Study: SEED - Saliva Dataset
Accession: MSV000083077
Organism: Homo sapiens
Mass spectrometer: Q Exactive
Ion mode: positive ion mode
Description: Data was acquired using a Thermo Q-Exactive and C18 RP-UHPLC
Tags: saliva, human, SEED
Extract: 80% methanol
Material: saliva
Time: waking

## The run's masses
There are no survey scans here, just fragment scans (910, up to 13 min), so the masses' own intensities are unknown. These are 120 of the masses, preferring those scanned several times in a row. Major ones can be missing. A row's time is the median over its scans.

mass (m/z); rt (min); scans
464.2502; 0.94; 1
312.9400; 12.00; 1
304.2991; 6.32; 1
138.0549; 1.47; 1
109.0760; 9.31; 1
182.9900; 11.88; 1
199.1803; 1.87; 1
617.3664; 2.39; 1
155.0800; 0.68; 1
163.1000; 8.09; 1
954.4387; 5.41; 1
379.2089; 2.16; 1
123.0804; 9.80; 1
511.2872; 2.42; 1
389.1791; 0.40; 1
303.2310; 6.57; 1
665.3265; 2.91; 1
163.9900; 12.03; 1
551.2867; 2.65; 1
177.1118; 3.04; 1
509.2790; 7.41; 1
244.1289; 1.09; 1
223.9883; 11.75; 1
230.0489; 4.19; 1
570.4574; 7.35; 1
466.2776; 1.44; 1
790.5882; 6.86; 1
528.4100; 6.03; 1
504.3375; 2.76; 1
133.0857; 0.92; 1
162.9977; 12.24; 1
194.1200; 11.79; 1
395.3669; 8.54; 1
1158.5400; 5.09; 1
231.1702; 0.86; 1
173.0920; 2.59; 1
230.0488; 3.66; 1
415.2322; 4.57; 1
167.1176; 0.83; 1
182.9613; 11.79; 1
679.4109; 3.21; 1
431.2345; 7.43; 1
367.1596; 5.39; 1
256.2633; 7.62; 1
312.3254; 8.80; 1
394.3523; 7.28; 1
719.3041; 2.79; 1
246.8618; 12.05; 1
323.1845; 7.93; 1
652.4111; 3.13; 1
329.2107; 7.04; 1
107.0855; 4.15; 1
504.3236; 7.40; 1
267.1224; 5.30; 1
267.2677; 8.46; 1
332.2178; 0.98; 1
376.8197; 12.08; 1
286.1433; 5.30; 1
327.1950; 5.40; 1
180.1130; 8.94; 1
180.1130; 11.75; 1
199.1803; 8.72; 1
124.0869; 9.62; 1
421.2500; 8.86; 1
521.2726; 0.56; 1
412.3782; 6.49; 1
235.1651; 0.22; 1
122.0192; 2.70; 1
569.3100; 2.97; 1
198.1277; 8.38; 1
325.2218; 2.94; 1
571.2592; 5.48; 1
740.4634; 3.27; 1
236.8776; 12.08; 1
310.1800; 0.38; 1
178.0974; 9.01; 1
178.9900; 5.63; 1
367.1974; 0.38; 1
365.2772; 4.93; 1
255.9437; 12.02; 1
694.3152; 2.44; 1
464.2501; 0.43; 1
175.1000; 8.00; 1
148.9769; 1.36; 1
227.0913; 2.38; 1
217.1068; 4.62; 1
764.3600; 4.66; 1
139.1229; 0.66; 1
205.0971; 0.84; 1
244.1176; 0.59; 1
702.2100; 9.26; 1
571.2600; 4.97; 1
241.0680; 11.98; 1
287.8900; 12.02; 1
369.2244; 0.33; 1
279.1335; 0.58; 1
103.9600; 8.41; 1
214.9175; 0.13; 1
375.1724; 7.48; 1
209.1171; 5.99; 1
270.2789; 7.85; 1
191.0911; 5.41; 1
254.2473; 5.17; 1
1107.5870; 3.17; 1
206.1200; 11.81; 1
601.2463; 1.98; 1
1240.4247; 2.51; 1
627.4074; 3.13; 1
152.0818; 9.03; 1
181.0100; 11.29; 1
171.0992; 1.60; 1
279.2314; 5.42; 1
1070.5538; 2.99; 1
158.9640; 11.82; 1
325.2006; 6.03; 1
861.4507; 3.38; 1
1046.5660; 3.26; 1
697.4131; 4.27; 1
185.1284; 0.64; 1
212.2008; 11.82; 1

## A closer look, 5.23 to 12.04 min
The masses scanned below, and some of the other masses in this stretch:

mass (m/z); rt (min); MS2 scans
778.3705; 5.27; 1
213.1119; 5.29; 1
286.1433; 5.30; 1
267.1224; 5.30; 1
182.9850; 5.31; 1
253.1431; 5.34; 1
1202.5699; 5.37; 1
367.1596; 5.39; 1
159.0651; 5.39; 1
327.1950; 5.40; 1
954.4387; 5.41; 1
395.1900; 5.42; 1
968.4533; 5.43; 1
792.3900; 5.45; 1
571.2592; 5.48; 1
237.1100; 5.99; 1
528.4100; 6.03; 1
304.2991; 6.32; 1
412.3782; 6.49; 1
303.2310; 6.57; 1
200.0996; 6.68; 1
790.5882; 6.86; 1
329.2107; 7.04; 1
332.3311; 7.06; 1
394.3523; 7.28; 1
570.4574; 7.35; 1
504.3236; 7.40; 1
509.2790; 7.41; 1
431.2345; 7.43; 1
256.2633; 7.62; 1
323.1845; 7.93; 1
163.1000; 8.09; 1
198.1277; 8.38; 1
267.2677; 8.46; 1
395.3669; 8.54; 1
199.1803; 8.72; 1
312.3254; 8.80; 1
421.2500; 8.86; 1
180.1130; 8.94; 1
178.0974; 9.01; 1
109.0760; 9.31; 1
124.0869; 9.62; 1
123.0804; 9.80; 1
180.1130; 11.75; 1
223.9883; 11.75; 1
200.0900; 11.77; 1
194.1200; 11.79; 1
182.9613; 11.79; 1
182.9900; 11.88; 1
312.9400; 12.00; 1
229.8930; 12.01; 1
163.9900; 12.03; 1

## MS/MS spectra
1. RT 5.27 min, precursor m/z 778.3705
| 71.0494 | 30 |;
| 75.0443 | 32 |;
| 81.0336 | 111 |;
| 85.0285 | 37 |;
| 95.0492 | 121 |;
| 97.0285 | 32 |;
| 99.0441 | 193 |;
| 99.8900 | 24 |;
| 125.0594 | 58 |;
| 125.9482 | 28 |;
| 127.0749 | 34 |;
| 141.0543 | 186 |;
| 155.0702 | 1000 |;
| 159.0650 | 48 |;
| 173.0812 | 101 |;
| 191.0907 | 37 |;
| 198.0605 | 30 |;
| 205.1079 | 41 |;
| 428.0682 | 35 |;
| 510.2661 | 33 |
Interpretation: Ion formula probably C32H60NO20+. Confidence 0.66.
Annotated peaks: 81.0336 = C5H5O+; 95.0492 = C6H7O+; 99.0441 = C5H7O2+; 125.0594 = C7H9O2+; 141.0543 = C7H9O3+; 155.0702 = C8H11O3+; 159.0650 = C7H11O4+; 173.0812 = C8H13O4+; 205.1079 = C9H17O5+

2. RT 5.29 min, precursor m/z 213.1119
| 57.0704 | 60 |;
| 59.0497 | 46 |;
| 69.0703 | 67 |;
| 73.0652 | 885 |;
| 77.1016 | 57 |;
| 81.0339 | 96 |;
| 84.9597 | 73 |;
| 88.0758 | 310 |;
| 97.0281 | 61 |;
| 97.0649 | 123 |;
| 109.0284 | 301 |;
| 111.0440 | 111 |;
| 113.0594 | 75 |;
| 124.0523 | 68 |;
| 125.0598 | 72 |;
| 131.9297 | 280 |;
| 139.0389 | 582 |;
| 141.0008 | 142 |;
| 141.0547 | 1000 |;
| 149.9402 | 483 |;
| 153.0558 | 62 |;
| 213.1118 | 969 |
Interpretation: C11H17O4+; most likely C11H16O4 as [M+H]+. No structure assigned. A better scan would help confirm this. Confidence 0.79.
Annotated peaks: 57.0704 = C4H9+; 59.0497 = C3H7O+; 69.0703 = C5H9+; 73.0652 = C4H9O+; 81.0339 = C5H5O+; 97.0281 = C5H5O2+; 97.0649 = C6H9O+; 109.0284 = C6H5O2+; 111.0440 = C6H7O2+; 113.0594 = C6H9O2+; 125.0598 = C7H9O2+ (loss of C4H8O2); 139.0389 = C7H7O3+ (loss of C4H10O); 141.0547 = C7H9O3+ (loss of C4H8O); 213.1118 = C11H17O4+ (precursor)

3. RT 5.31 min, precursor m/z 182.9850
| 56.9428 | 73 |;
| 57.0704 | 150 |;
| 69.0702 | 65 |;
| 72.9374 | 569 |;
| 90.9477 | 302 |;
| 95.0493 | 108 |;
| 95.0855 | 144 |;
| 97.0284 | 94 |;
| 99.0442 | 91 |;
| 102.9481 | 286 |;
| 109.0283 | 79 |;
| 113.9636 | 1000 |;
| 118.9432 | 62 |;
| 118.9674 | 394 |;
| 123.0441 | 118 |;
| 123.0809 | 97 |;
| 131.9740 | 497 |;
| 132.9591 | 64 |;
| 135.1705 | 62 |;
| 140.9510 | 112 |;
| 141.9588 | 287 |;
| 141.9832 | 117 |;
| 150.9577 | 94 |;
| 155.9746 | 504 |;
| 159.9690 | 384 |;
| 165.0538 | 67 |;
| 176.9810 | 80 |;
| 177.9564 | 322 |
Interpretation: Reads as inorganic or metal-containing ion. Confidence 0.80.

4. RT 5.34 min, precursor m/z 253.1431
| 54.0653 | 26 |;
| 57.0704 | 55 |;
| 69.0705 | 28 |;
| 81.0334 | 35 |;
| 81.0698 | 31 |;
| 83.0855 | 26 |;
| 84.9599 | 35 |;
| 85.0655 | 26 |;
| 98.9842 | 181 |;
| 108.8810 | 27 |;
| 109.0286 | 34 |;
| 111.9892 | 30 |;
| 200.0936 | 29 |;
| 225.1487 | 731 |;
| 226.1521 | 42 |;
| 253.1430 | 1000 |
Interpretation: Ion formula probably C14H21O4+. Confidence 0.89.
Structure candidates for C14H20O4 [M+H]+, most likely first: 4-hydroxy-6-(2-oxononyl)pyran-2-one, CCCCCCCC(=O)Cc1cc(O)cc(=O)o1: 9%; CCCCCCCc1cc(OC)c(C=O)c(=O)o1 (in silico): 6%; CCCCCCCCc1cc(O)c(C=O)c(=O)o1 (in silico): 4%; not listed: 81%
Annotated peaks: 57.0704 = C4H9+; 81.0334 = C5H5O+; 81.0698 = C6H9+; 109.0286 = C6H5O2+; 225.1487 = C13H21O3+ (loss of CO); 253.1430 = C14H21O4+ (precursor)

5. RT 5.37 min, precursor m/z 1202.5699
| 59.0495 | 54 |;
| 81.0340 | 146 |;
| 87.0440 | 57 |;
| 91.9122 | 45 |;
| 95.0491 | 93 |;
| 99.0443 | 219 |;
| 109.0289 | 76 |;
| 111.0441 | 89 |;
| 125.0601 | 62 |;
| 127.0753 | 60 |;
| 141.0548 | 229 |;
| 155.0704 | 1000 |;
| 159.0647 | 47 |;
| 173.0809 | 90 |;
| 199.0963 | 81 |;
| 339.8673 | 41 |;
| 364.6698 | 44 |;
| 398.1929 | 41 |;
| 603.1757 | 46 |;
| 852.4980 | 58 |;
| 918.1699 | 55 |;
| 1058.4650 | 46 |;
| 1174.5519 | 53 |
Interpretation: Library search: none. Formula: undetermined. By mass alone: 173.0809 C8H13O4+, 155.0704 C8H11O3+, 141.0548 C7H9O3+, 127.0753 C7H11O2+, 125.0601 C7H9O2+, 111.0441 C6H7O2+, 109.0289 C6H5O2+, 99.0443 C5H7O2+, 95.0491 C6H7O+, 87.0440 C4H7O2+, 81.0340 C5H5O+, 59.0495 C3H7O+.

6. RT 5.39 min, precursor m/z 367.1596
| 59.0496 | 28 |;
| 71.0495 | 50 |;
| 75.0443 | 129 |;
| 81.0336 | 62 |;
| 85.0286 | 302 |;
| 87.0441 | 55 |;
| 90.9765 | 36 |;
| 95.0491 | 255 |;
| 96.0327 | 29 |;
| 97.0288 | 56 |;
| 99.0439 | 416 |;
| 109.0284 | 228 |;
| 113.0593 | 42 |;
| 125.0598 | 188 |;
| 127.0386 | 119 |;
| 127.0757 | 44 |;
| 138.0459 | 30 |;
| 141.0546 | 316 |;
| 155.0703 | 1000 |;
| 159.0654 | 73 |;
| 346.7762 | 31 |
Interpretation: Ion formula probably C15H27O10+. Confidence 0.88.
Annotated peaks: 71.0495 = C4H7O+; 75.0443 = C3H7O2+; 81.0336 = C5H5O+; 85.0286 = C4H5O2+; 87.0441 = C4H7O2+; 95.0491 = C6H7O+; 97.0288 = C5H5O2+; 99.0439 = C5H7O2+; 109.0284 = C6H5O2+; 113.0593 = C6H9O2+; 125.0598 = C7H9O2+; 127.0386 = C6H7O3+; 127.0757 = C7H11O2+; 141.0546 = C7H9O3+; 155.0703 = C8H11O3+; 159.0654 = C7H11O4+

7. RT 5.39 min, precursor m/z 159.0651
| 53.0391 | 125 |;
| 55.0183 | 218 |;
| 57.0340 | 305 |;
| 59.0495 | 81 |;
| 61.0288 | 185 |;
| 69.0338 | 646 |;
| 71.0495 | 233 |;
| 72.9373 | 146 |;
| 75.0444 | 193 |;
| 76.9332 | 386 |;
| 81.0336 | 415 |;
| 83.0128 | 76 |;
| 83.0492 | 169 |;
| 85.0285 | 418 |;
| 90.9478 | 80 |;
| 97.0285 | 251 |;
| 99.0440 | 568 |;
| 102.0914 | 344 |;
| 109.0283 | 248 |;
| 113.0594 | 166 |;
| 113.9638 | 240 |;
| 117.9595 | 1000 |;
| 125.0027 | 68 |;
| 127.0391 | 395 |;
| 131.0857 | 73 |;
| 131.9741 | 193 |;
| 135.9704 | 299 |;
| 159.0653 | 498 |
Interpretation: C7H11O4+; most likely C7H10O4 as [M+H]+. No structure assigned. Confidence 0.75.
Annotated peaks: 53.0391 = C4H5+; 55.0183 = C3H3O+; 57.0340 = C3H5O+; 59.0495 = C3H7O+; 61.0288 = C2H5O2+ (loss of C5H6O2); 69.0338 = C4H5O+ (loss of C3H6O3); 71.0495 = C4H7O+ (loss of C3H4O3); 75.0444 = C3H7O2+ (loss of C4H4O2); 81.0336 = C5H5O+ (loss of C2H6O3); 83.0128 = C4H3O2+ (loss of C3H8O2); 83.0492 = C5H7O+ (loss of C2H4O3); 85.0285 = C4H5O2+ (loss of C3H6O2); 97.0285 = C5H5O2+ (loss of C2H6O2); 99.0440 = C5H7O2+ (loss of C2H4O2); 109.0283 = C6H5O2+; 113.0594 = C6H9O2+ (loss of CH2O2); 127.0391 = C6H7O3+ (loss of CH4O); 159.0653 = C7H11O4+ (precursor)

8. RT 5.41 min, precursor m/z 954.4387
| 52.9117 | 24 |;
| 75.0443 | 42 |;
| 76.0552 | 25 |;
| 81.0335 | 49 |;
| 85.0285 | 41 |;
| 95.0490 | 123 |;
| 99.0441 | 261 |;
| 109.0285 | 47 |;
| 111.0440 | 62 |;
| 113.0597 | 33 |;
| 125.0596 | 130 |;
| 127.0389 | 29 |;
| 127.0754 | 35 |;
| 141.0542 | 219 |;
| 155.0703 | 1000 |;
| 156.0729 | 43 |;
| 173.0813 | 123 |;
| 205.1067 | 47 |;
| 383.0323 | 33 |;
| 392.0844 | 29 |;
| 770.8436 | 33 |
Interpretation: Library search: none. Formula: undetermined. By mass alone: 155.0703 C8H11O3+, 125.0596 C7H9O2+, 111.0440 C6H7O2+, 99.0441 C5H7O2+, 95.0490 C6H7O+.

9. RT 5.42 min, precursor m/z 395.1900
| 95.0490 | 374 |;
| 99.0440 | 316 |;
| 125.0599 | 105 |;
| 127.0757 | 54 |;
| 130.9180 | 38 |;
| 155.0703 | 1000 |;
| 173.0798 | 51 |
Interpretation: C17H31O10+; most likely C17H30O10 as [M+H]+. No structure assigned. A better scan would help confirm this. Confidence 0.72.
Annotated peaks: 95.0490 = C6H7O+; 99.0440 = C5H7O2+; 125.0599 = C7H9O2+; 127.0757 = C7H11O2+; 155.0703 = C8H11O3+

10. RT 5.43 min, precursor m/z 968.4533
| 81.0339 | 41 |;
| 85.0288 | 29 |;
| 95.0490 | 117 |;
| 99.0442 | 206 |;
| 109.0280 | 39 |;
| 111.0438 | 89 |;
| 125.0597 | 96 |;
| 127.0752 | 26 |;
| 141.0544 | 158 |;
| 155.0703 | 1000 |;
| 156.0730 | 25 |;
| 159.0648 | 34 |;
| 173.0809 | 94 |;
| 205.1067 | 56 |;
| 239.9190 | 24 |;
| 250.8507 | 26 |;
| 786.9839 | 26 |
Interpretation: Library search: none. Formula: undetermined. By mass alone: 173.0809 C8H13O4+, 155.0703 C8H11O3+, 141.0544 C7H9O3+, 125.0597 C7H9O2+, 111.0438 C6H7O2+, 99.0442 C5H7O2+, 95.0490 C6H7O+.

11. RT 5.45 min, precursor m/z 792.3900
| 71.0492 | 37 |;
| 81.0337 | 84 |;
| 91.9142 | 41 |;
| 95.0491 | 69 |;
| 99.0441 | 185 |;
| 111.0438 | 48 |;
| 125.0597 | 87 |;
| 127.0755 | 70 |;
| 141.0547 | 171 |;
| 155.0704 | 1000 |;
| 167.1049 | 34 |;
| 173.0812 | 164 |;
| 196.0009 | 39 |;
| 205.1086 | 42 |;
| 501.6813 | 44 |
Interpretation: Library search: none. Formula: undetermined. By mass alone: 155.0704 C8H11O3+, 141.0547 C7H9O3+, 127.0755 C7H11O2+, 125.0597 C7H9O2+, 99.0441 C5H7O2+, 95.0491 C6H7O+, 81.0337 C5H5O+.

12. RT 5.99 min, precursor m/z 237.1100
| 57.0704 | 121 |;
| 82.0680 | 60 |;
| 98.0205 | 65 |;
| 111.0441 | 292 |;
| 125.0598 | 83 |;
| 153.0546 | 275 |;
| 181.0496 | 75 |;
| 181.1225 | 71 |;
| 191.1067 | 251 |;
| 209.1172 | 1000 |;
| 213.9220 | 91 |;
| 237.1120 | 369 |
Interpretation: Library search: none. Formula: undetermined. By mass alone: 125.0598 C7H9O2+, 111.0441 C6H7O2+, 57.0704 C4H9+.

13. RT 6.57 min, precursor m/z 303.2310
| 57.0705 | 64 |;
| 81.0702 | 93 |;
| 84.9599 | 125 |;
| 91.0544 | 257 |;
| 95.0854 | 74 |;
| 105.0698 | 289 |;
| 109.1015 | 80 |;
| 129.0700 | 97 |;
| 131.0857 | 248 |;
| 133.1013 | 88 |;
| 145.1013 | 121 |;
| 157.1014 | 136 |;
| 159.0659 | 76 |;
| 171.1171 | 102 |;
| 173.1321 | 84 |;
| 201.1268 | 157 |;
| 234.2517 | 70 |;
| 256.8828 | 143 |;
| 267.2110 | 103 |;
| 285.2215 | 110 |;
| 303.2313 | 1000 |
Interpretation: Ion formula C20H31O2+; adduct and structure open. Confidence 1.00. Class: Fatty Acyls.
Annotated peaks: 57.0705 = C4H9+; 81.0702 = C6H9+; 91.0544 = C7H7+; 95.0854 = C7H11+; 105.0698 = C8H9+; 109.1015 = C8H13+; 129.0700 = C10H9+; 131.0857 = C10H11+; 133.1013 = C10H13+; 145.1013 = C11H13+; 157.1014 = C12H13+; 171.1171 = C13H15+; 173.1321 = C13H17+; 201.1268 = C14H17O+; 267.2110 = C20H27+ (loss of 2 H2O); 285.2215 = C20H29O+ (loss of H2O); 303.2313 = C20H31O2+ (precursor)

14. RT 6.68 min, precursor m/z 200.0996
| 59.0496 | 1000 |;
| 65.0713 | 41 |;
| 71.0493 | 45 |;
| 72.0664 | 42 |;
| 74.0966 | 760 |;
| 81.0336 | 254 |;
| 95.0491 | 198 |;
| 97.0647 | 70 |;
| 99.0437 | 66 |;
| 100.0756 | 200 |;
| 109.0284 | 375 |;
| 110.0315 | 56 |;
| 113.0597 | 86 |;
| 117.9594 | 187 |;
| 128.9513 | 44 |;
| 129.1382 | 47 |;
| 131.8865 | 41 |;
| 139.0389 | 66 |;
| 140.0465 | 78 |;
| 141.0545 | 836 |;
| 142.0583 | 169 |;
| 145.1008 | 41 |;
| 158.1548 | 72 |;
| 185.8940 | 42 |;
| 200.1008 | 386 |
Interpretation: Ion formula C10H15O4+; adduct and structure open. What was isolated is the M+1 isotope of that ion. Confidence 0.96.

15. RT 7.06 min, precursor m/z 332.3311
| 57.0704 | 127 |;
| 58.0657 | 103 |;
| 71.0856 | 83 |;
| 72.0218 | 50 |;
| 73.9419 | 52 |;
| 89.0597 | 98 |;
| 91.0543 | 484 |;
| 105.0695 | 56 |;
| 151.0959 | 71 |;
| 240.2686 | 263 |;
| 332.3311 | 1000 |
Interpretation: Ion formula C23H42N+; adduct and structure open. Confidence 1.00.
Annotated peaks: 57.0704 = C4H9+; 58.0657 = C3H8N+; 71.0856 = C5H11+; 91.0543 = C7H7+; 105.0695 = C8H9+; 240.2686 = C16H34N+ (loss of C7H8); 332.3311 = C23H42N+ (precursor)

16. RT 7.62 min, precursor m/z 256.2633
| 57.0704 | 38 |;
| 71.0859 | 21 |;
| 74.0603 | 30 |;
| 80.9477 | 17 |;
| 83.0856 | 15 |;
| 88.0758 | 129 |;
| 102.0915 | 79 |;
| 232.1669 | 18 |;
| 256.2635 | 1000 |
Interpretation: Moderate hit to Palmitamide, CCCCCCCCCCCCCCCC(N)=O; C16H33NO as [M+H]+. The formula is firmer than the structure. Chain, branch and double-bond positions are not determined.
Annotated peaks: 57.0704 = C4H9+; 71.0859 = C5H11+; 74.0603 = C3H8NO+; 83.0856 = C6H11+; 88.0758 = C4H10NO+; 102.0915 = C5H12NO+; 256.2635 = C16H34NO+ (precursor)

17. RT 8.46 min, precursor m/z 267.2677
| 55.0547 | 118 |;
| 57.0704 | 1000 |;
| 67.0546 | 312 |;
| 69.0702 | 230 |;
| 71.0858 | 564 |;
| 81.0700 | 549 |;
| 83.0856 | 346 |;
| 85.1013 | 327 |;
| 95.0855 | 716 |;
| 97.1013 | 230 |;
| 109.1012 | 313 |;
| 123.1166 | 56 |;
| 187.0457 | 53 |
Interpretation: Ion formula C18H35O+; adduct and structure open. Confidence 1.00.
Annotated peaks: 55.0547 = C4H7+; 57.0704 = C4H9+; 67.0546 = C5H7+; 69.0702 = C5H9+; 71.0858 = C5H11+; 81.0700 = C6H9+; 83.0856 = C6H11+; 85.1013 = C6H13+; 95.0855 = C7H11+; 97.1013 = C7H13+; 109.1012 = C8H13+; 123.1166 = C9H15+

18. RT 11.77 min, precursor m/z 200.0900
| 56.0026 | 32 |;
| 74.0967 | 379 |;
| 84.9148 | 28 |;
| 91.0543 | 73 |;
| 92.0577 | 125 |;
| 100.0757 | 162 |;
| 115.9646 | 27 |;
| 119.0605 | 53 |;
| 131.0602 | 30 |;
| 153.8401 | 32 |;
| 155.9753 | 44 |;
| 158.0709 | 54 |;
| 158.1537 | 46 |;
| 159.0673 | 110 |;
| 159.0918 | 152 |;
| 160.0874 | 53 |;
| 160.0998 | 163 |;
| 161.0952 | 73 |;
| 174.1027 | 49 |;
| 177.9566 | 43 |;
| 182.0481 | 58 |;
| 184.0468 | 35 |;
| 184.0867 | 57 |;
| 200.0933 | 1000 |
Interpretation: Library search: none. Formula: undetermined. By mass alone: 131.0602 C8H7N2+, 119.0605 C7H7N2+, 100.0757 C5H10NO+, 91.0543 C7H7+, 74.0967 C4H12N+. Commonly read as 91.0543 (benzyl or tropylium), though other structures fit.

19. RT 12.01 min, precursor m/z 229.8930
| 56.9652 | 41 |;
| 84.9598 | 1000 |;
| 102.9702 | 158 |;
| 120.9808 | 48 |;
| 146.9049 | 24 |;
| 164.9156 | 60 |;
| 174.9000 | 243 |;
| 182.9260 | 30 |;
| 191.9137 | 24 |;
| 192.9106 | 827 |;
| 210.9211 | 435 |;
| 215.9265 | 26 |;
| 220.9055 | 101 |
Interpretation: Reads as inorganic or metal-containing ion. Confidence 0.80.

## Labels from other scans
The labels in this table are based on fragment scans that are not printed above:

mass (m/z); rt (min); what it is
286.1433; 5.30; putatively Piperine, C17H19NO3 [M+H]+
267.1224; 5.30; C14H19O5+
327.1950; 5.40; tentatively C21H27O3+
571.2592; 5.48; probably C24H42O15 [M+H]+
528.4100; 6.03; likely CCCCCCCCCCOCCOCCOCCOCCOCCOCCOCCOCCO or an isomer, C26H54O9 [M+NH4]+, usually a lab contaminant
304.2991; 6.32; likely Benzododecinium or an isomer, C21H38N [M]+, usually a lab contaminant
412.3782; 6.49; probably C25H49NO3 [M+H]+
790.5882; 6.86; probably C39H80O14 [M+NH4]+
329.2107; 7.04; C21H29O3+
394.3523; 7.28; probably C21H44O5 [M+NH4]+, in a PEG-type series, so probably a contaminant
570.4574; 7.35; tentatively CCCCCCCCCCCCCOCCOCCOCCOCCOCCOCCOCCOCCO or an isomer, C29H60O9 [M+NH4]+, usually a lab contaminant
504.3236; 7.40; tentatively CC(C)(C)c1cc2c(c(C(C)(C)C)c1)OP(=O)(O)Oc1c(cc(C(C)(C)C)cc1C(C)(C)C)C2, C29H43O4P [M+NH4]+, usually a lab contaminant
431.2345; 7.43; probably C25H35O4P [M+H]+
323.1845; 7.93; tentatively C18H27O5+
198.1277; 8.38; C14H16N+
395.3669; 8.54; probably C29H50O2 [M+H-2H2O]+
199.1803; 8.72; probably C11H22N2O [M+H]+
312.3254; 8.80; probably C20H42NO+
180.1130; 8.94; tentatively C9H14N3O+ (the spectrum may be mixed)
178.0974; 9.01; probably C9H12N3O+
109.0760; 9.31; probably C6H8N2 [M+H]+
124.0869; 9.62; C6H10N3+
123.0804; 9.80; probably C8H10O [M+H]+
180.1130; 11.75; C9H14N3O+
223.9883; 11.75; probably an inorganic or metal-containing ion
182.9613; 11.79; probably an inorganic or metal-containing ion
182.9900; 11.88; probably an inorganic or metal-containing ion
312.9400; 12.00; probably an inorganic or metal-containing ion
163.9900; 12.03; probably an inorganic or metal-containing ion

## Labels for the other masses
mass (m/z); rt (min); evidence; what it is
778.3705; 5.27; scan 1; tentatively C32H60NO20+
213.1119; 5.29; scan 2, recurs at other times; probably C11H16O4 [M+H]+ (perhaps background, or a peak's tail)
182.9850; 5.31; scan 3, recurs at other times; probably an inorganic or metal-containing ion (perhaps background, or a peak's tail)
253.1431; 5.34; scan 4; tentatively C14H21O4+
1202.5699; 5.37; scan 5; not assigned
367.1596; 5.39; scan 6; tentatively C15H27O10+
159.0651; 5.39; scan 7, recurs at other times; probably C7H10O4 [M+H]+ (perhaps background, or a peak's tail)
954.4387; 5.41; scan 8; not assigned
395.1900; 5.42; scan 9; probably C17H30O10 [M+H]+
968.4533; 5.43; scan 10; not assigned
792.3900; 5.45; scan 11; not assigned
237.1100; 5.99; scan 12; not assigned
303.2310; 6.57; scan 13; C20H31O2+
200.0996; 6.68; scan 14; perhaps an isotope peak of C10H15O4+
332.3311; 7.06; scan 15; C23H42N+
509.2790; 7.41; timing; probably [M+Na]+ of the molecule that gives 504.3236 (C29H43O4P), usually a lab contaminant
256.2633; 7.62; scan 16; tentatively Palmitamide or an isomer, C16H33NO [M+H]+, usually a lab contaminant
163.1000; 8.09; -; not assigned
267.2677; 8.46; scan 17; C18H35O+
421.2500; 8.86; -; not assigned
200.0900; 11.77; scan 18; not assigned
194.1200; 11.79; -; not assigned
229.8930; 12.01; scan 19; probably an inorganic or metal-containing ion

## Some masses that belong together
- At 7.40 min, 2 masses probably come from one molecule, tentatively CC(C)(C)c1cc2c(c(C(C)(C)C)c1)OP(=O)(O)Oc1c(cc(C(C)(C)C)cc1C(C)(C)C)C2 (C29H43O4P), usually a lab contaminant: 504.3236 [M+NH4]+ and 509.2790 [M+Na]+.